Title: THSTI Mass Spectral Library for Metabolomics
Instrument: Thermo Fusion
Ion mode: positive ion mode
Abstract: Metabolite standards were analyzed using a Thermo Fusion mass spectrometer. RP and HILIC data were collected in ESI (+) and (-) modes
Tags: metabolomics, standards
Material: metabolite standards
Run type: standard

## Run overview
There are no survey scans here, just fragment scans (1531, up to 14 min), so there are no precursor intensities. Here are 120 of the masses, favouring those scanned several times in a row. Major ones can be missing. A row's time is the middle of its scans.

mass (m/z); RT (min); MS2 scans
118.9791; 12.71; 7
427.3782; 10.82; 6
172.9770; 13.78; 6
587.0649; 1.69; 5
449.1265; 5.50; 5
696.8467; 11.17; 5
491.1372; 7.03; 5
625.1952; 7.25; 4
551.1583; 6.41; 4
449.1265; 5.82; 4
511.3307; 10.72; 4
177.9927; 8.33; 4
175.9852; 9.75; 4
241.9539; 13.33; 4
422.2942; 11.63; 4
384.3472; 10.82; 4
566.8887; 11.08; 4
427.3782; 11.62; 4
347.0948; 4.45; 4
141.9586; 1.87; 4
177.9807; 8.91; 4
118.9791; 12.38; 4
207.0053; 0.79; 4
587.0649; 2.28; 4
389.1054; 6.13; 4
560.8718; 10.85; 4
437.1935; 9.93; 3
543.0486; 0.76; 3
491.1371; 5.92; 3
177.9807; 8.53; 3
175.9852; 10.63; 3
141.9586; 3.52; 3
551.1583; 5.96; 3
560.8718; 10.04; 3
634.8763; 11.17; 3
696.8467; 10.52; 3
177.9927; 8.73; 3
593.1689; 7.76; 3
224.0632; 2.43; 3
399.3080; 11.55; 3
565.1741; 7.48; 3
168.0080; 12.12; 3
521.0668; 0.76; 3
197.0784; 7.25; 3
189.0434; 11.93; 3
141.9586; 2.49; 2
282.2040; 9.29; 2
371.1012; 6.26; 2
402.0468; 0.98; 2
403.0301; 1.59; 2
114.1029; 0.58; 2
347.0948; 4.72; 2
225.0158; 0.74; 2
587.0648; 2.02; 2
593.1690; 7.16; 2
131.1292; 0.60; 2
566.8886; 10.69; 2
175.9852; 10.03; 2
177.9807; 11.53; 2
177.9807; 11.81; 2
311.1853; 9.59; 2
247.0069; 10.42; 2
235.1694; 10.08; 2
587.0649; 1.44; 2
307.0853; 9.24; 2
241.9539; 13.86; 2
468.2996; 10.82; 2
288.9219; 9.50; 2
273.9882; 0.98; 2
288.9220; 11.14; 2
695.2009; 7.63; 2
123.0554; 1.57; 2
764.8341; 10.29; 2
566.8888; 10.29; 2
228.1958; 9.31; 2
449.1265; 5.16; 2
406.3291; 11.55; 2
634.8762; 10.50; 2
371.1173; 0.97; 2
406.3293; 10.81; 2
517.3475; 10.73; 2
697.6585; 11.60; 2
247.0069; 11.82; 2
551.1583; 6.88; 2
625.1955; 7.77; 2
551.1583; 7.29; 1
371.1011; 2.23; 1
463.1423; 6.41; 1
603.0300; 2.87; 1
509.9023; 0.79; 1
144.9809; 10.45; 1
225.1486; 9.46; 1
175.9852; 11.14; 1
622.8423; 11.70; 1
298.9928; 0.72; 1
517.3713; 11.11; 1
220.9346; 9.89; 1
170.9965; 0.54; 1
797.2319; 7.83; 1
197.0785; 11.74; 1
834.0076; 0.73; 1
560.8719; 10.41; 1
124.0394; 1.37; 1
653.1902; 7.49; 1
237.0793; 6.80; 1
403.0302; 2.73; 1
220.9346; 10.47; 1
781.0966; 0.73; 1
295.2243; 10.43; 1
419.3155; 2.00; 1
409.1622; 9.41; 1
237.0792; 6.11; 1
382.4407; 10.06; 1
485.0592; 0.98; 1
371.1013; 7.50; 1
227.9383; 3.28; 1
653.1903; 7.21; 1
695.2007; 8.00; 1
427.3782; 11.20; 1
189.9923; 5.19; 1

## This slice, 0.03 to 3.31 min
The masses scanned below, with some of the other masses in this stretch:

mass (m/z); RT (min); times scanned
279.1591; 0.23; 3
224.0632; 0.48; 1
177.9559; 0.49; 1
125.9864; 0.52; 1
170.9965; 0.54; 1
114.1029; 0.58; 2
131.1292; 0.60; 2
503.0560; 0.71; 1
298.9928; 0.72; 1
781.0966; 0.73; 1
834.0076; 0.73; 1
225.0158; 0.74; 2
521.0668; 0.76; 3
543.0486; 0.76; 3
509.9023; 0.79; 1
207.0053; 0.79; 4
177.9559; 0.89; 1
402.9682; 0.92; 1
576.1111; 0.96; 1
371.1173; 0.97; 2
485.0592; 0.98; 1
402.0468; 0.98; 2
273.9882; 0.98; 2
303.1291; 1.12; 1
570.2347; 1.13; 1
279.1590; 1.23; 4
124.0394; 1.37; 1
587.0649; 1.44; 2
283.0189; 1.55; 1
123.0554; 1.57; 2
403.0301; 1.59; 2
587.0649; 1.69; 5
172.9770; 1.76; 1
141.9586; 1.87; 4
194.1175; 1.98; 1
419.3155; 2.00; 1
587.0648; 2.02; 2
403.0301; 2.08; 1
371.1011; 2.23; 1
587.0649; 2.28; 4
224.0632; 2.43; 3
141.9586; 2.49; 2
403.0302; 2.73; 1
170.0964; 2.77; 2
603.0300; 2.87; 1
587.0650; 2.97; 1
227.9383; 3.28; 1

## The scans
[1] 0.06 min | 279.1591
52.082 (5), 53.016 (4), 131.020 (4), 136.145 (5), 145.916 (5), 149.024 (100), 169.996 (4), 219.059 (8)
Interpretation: Likely formula C16H22O4 ([M+H]+, ion C16H23O4+). Confidence 0.95. Likely class: Benzene and substituted derivatives.
Fragment ions:
  149.024: C8H5O3+
Candidates for C16H22O4 [M+H]+, with the chance of each:
  0.34 Dibutyl phthalate, CCCCOC(=O)c1ccccc1C(=O)OCCCC
  0.06 Octyl hydrogen phthalate, CCCCCCCCOC(=O)c1ccccc1C(=O)O
  0.06 Diisobutyl phthalate, CC(C)COC(=O)c1ccccc1C(=O)OCC(C)C
  0.04 MEHP, CCCCC(CC)COC(=O)c1ccccc1C(=O)O
  0.50 not listed

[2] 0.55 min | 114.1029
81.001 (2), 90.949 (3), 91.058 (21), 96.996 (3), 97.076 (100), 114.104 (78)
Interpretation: Likely formula C5H11N3 ([M+H]+, ion C5H12N3+). Confidence 0.73.
Fragment ions:
  114.104: precursor
  97.076: C5H9N2+ loss of NH3

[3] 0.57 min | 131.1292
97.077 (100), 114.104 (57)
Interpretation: Comes out with scan 2, and together they fit one molecule, C5H11N3, as [M+H]+ there and [M+NH4]+ here. So this ion is probably C5H15N4+.

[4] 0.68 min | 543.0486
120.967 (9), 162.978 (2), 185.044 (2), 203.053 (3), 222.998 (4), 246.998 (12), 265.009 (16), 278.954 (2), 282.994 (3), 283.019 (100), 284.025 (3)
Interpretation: Composition C12H26NaO18P2+; not identified further. A better scan would help confirm this. Confidence 0.92.
Fragment ions:
  283.019: C6H13NaO9P+
  265.009: C6H11NaO8P+

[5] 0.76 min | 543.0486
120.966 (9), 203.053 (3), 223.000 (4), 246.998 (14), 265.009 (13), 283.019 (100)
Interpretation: Composition C12H26NaO18P2+; not identified further. Confidence 0.98.
Fragment ions:
  283.019: C6H13NaO9P+
  265.009: C6H11NaO8P+

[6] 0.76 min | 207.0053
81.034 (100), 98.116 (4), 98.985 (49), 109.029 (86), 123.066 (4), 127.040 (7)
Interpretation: Composition C6H8O6P+; not identified further. Confidence 1.00.
Fragment ions:
  127.040: C6H7O3+ loss of HPO3
  109.029: C6H5O2+ loss of H3PO4
  98.985: H4O4P+
  81.034: C5H5O+

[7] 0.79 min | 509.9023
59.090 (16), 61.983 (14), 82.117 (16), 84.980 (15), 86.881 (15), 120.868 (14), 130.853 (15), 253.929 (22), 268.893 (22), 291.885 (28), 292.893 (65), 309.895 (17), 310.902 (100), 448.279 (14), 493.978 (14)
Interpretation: Reads as inorganic or metal-containing ion. Confidence 0.65.

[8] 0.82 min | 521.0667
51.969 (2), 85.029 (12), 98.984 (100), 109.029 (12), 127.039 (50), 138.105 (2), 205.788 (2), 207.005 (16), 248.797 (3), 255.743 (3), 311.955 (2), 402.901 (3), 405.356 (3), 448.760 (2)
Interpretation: Composition C12H27O18P2+; not identified further. Confidence 0.99. Likely class: Organooxygen compounds.
Fragment ions:
  207.005: C6H8O6P+
  127.039: C6H7O3+
  109.029: C6H5O2+
  98.984: H4O4P+
  85.029: C4H5O2+

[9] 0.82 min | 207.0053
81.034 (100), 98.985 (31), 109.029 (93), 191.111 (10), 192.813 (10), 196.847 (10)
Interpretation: Composition C6H8O6P+; not identified further. Confidence 1.00.
Fragment ions:
  109.029: C6H5O2+ loss of H3PO4
  98.985: H4O4P+
  81.034: C5H5O+

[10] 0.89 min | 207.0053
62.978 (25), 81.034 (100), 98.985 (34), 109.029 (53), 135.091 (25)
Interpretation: Composition C6H8O6P+; not identified further. Confidence 0.95.
Fragment ions:
  109.029: C6H5O2+ loss of H3PO4
  98.985: H4O4P+
  81.034: C5H5O+
Candidates for C6H7O6P [M+H]+, with the chance of each:
  0.12 4-(phosphooxymethyl)-2-furancarboxaldehyde, O=Cc1cc(COP(=O)(O)O)co1
  0.88 not listed

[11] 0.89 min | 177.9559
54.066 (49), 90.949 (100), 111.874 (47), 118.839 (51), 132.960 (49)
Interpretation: Reads as inorganic or metal-containing ion. Confidence 0.65.

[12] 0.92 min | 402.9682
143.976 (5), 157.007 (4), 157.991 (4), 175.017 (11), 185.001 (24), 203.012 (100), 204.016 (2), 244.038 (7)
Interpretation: Not annotated.

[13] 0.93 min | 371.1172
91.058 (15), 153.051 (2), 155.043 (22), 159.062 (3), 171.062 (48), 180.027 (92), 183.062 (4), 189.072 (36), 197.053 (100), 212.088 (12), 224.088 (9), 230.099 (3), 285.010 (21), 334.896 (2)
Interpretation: Tentative formulas, best first: C12H20N4NaO8+, score 0.11.

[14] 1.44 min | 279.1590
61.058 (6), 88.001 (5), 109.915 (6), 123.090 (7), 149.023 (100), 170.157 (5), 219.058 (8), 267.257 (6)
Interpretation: Likely formula C16H22O4 ([M+H]+, ion C16H23O4+). Confidence 0.93. Likely class: Benzene and substituted derivatives.
Fragment ions:
  149.023: C8H5O3+

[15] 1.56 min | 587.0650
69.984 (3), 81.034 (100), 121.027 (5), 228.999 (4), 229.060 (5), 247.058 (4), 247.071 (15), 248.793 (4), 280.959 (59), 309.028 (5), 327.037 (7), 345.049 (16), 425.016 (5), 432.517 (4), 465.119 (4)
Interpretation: Likely dTDP-D-glucose, Cc1cn(C2CC(O)C(COP(=O)(O)OP(=O)(O)OC3OC(CO)C(O)C(O)C3O)O2)c(=O)[nH]c1=O or a close isomer (C16H26N2O16P2, [M+Na]+). Confidence 0.78. Likely class: Pyrimidine nucleotides.
Fragment ions:
  229.060: C8H15NaO4P+
  121.027: C5H6NaO2+
  81.034: C5H5O+

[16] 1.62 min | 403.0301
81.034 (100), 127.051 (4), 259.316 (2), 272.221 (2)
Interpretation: [M+H]+ of C10H16N2O11P2; best candidate, uncertain: TDP, Cc1cn(C2CC(O)C(COP(=O)(O)OP(=O)(O)O)O2)c(=O)[nH]c1=O. Confidence 0.61.
Fragment ions:
  81.034: C5H5O+
Candidates for C10H16N2O11P2 [M+H]+, with the chance of each:
  0.61 TDP, Cc1cn(C2CC(O)C(COP(=O)(O)OP(=O)(O)O)O2)c(=O)[nH]c1=O
  0.19 Thymidine-3',5'-diphosphate, Cc1cn(C2CC(OP(=O)(O)O)C(COP(=O)(O)O)O2)c(=O)[nH]c1=O
  0.03 Cc1cn(C2CC(OP(=O)(O)OP(=O)(O)O)C(CO)O2)c(=O)[nH]c1=O
  0.17 not listed

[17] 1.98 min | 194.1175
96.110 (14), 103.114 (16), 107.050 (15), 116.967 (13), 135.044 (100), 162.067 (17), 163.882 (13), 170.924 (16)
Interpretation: Composition C11H16NO2+; not identified further. Confidence 0.98.
Fragment ions:
  162.067: C10H10O2+•
  135.044: C8H7O2+ loss of C3H9N
  107.050: C7H7O+ loss of C4H9NO

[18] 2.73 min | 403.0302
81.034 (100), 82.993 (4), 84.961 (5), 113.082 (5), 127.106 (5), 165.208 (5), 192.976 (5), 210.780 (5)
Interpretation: [M+H]+ of C10H16N2O11P2; best candidate, uncertain: TDP, Cc1cn(C2CC(O)C(COP(=O)(O)OP(=O)(O)O)O2)c(=O)[nH]c1=O. Confidence 0.61.
Fragment ions:
  81.034: C5H5O+
Candidates for C10H16N2O11P2 [M+H]+, with the chance of each:
  0.61 TDP, Cc1cn(C2CC(O)C(COP(=O)(O)OP(=O)(O)O)O2)c(=O)[nH]c1=O
  0.21 Thymidine-3',5'-diphosphate, Cc1cn(C2CC(OP(=O)(O)O)C(COP(=O)(O)O)O2)c(=O)[nH]c1=O
  0.18 not listed

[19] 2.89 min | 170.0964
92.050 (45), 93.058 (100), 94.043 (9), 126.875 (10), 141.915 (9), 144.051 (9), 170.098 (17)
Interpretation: Composition C12H12N+; not identified further. Confidence 1.00. Likely class: Benzene and substituted derivatives.
Fragment ions:
  170.098: precursor
  93.058: C6H7N+•
  92.050: C6H6N+ loss of C6H6

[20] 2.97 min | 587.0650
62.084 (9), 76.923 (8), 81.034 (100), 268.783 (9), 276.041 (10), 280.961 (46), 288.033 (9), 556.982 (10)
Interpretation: Tentatively dTDP-D-glucose, Cc1cn(C2CC(O)C(COP(=O)(O)OP(=O)(O)OC3OC(CO)C(O)C(O)C3O)O2)c(=O)[nH]c1=O or a related isomer (C16H26N2O16P2, [M+Na]+). Confidence 0.61.
Fragment ions:
  288.033: C8H11NNaO9+
  81.034: C5H5O+

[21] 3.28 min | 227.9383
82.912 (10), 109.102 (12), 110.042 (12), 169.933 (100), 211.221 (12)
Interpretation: Tentative composition C6H5Cl3NO2+. Confidence 0.52.
Fragment ions:
  169.933: C4H3Cl3N+ loss of C2H2O2

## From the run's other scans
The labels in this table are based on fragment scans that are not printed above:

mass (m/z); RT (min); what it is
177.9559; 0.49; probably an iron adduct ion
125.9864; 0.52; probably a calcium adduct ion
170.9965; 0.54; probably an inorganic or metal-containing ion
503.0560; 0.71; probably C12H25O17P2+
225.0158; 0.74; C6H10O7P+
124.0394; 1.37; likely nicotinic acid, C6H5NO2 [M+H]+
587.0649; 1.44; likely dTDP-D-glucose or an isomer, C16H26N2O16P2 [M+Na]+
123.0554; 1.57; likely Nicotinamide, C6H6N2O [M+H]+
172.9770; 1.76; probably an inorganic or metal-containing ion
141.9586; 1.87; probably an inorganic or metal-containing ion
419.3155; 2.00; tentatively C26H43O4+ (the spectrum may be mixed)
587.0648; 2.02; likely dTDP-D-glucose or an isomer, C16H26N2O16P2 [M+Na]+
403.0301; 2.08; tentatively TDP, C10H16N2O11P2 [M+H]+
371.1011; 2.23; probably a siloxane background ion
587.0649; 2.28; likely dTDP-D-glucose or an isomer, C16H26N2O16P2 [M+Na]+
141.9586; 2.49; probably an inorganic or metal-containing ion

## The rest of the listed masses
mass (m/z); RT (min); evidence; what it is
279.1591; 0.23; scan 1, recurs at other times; probably C16H22O4 [M+H]+ (perhaps background, or a peak's tail)
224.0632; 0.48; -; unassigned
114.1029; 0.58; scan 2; probably C5H11N3 [M+H]+
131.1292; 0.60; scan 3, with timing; probably [M+NH4]+ of the molecule that gives 114.1029 (C5H11N3)
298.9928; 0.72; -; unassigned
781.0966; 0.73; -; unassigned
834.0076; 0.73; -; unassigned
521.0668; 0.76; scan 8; C12H27O18P2+
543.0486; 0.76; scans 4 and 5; probably C12H26NaO18P2+
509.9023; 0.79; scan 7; probably an inorganic or metal-containing ion
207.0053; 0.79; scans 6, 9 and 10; C6H8O6P+
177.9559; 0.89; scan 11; probably an inorganic or metal-containing ion
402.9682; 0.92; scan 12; unassigned
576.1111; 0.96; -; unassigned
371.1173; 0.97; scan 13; unassigned
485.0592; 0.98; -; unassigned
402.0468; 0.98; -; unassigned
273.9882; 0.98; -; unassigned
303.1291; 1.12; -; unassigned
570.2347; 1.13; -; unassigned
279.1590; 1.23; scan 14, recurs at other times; probably C16H22O4 [M+H]+ (perhaps background, or a peak's tail)
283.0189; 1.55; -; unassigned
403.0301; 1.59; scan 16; tentatively TDP, C10H16N2O11P2 [M+H]+
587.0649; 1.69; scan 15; likely dTDP-D-glucose or an isomer, C16H26N2O16P2 [M+Na]+
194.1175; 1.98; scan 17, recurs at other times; C11H16NO2+ (perhaps background, or a peak's tail)
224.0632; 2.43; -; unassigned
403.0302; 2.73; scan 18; tentatively TDP, C10H16N2O11P2 [M+H]+
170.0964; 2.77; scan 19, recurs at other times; C12H12N+ (perhaps background, or a peak's tail)
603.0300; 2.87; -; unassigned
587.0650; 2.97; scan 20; tentatively dTDP-D-glucose or an isomer, C16H26N2O16P2 [M+Na]+
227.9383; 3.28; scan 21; tentatively C6H5Cl3NO2+

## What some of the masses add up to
- At 0.58 min, 2 masses probably come from one molecule, C5H11N3: 114.1029 [M+H]+ and 131.1292 [M+NH4]+.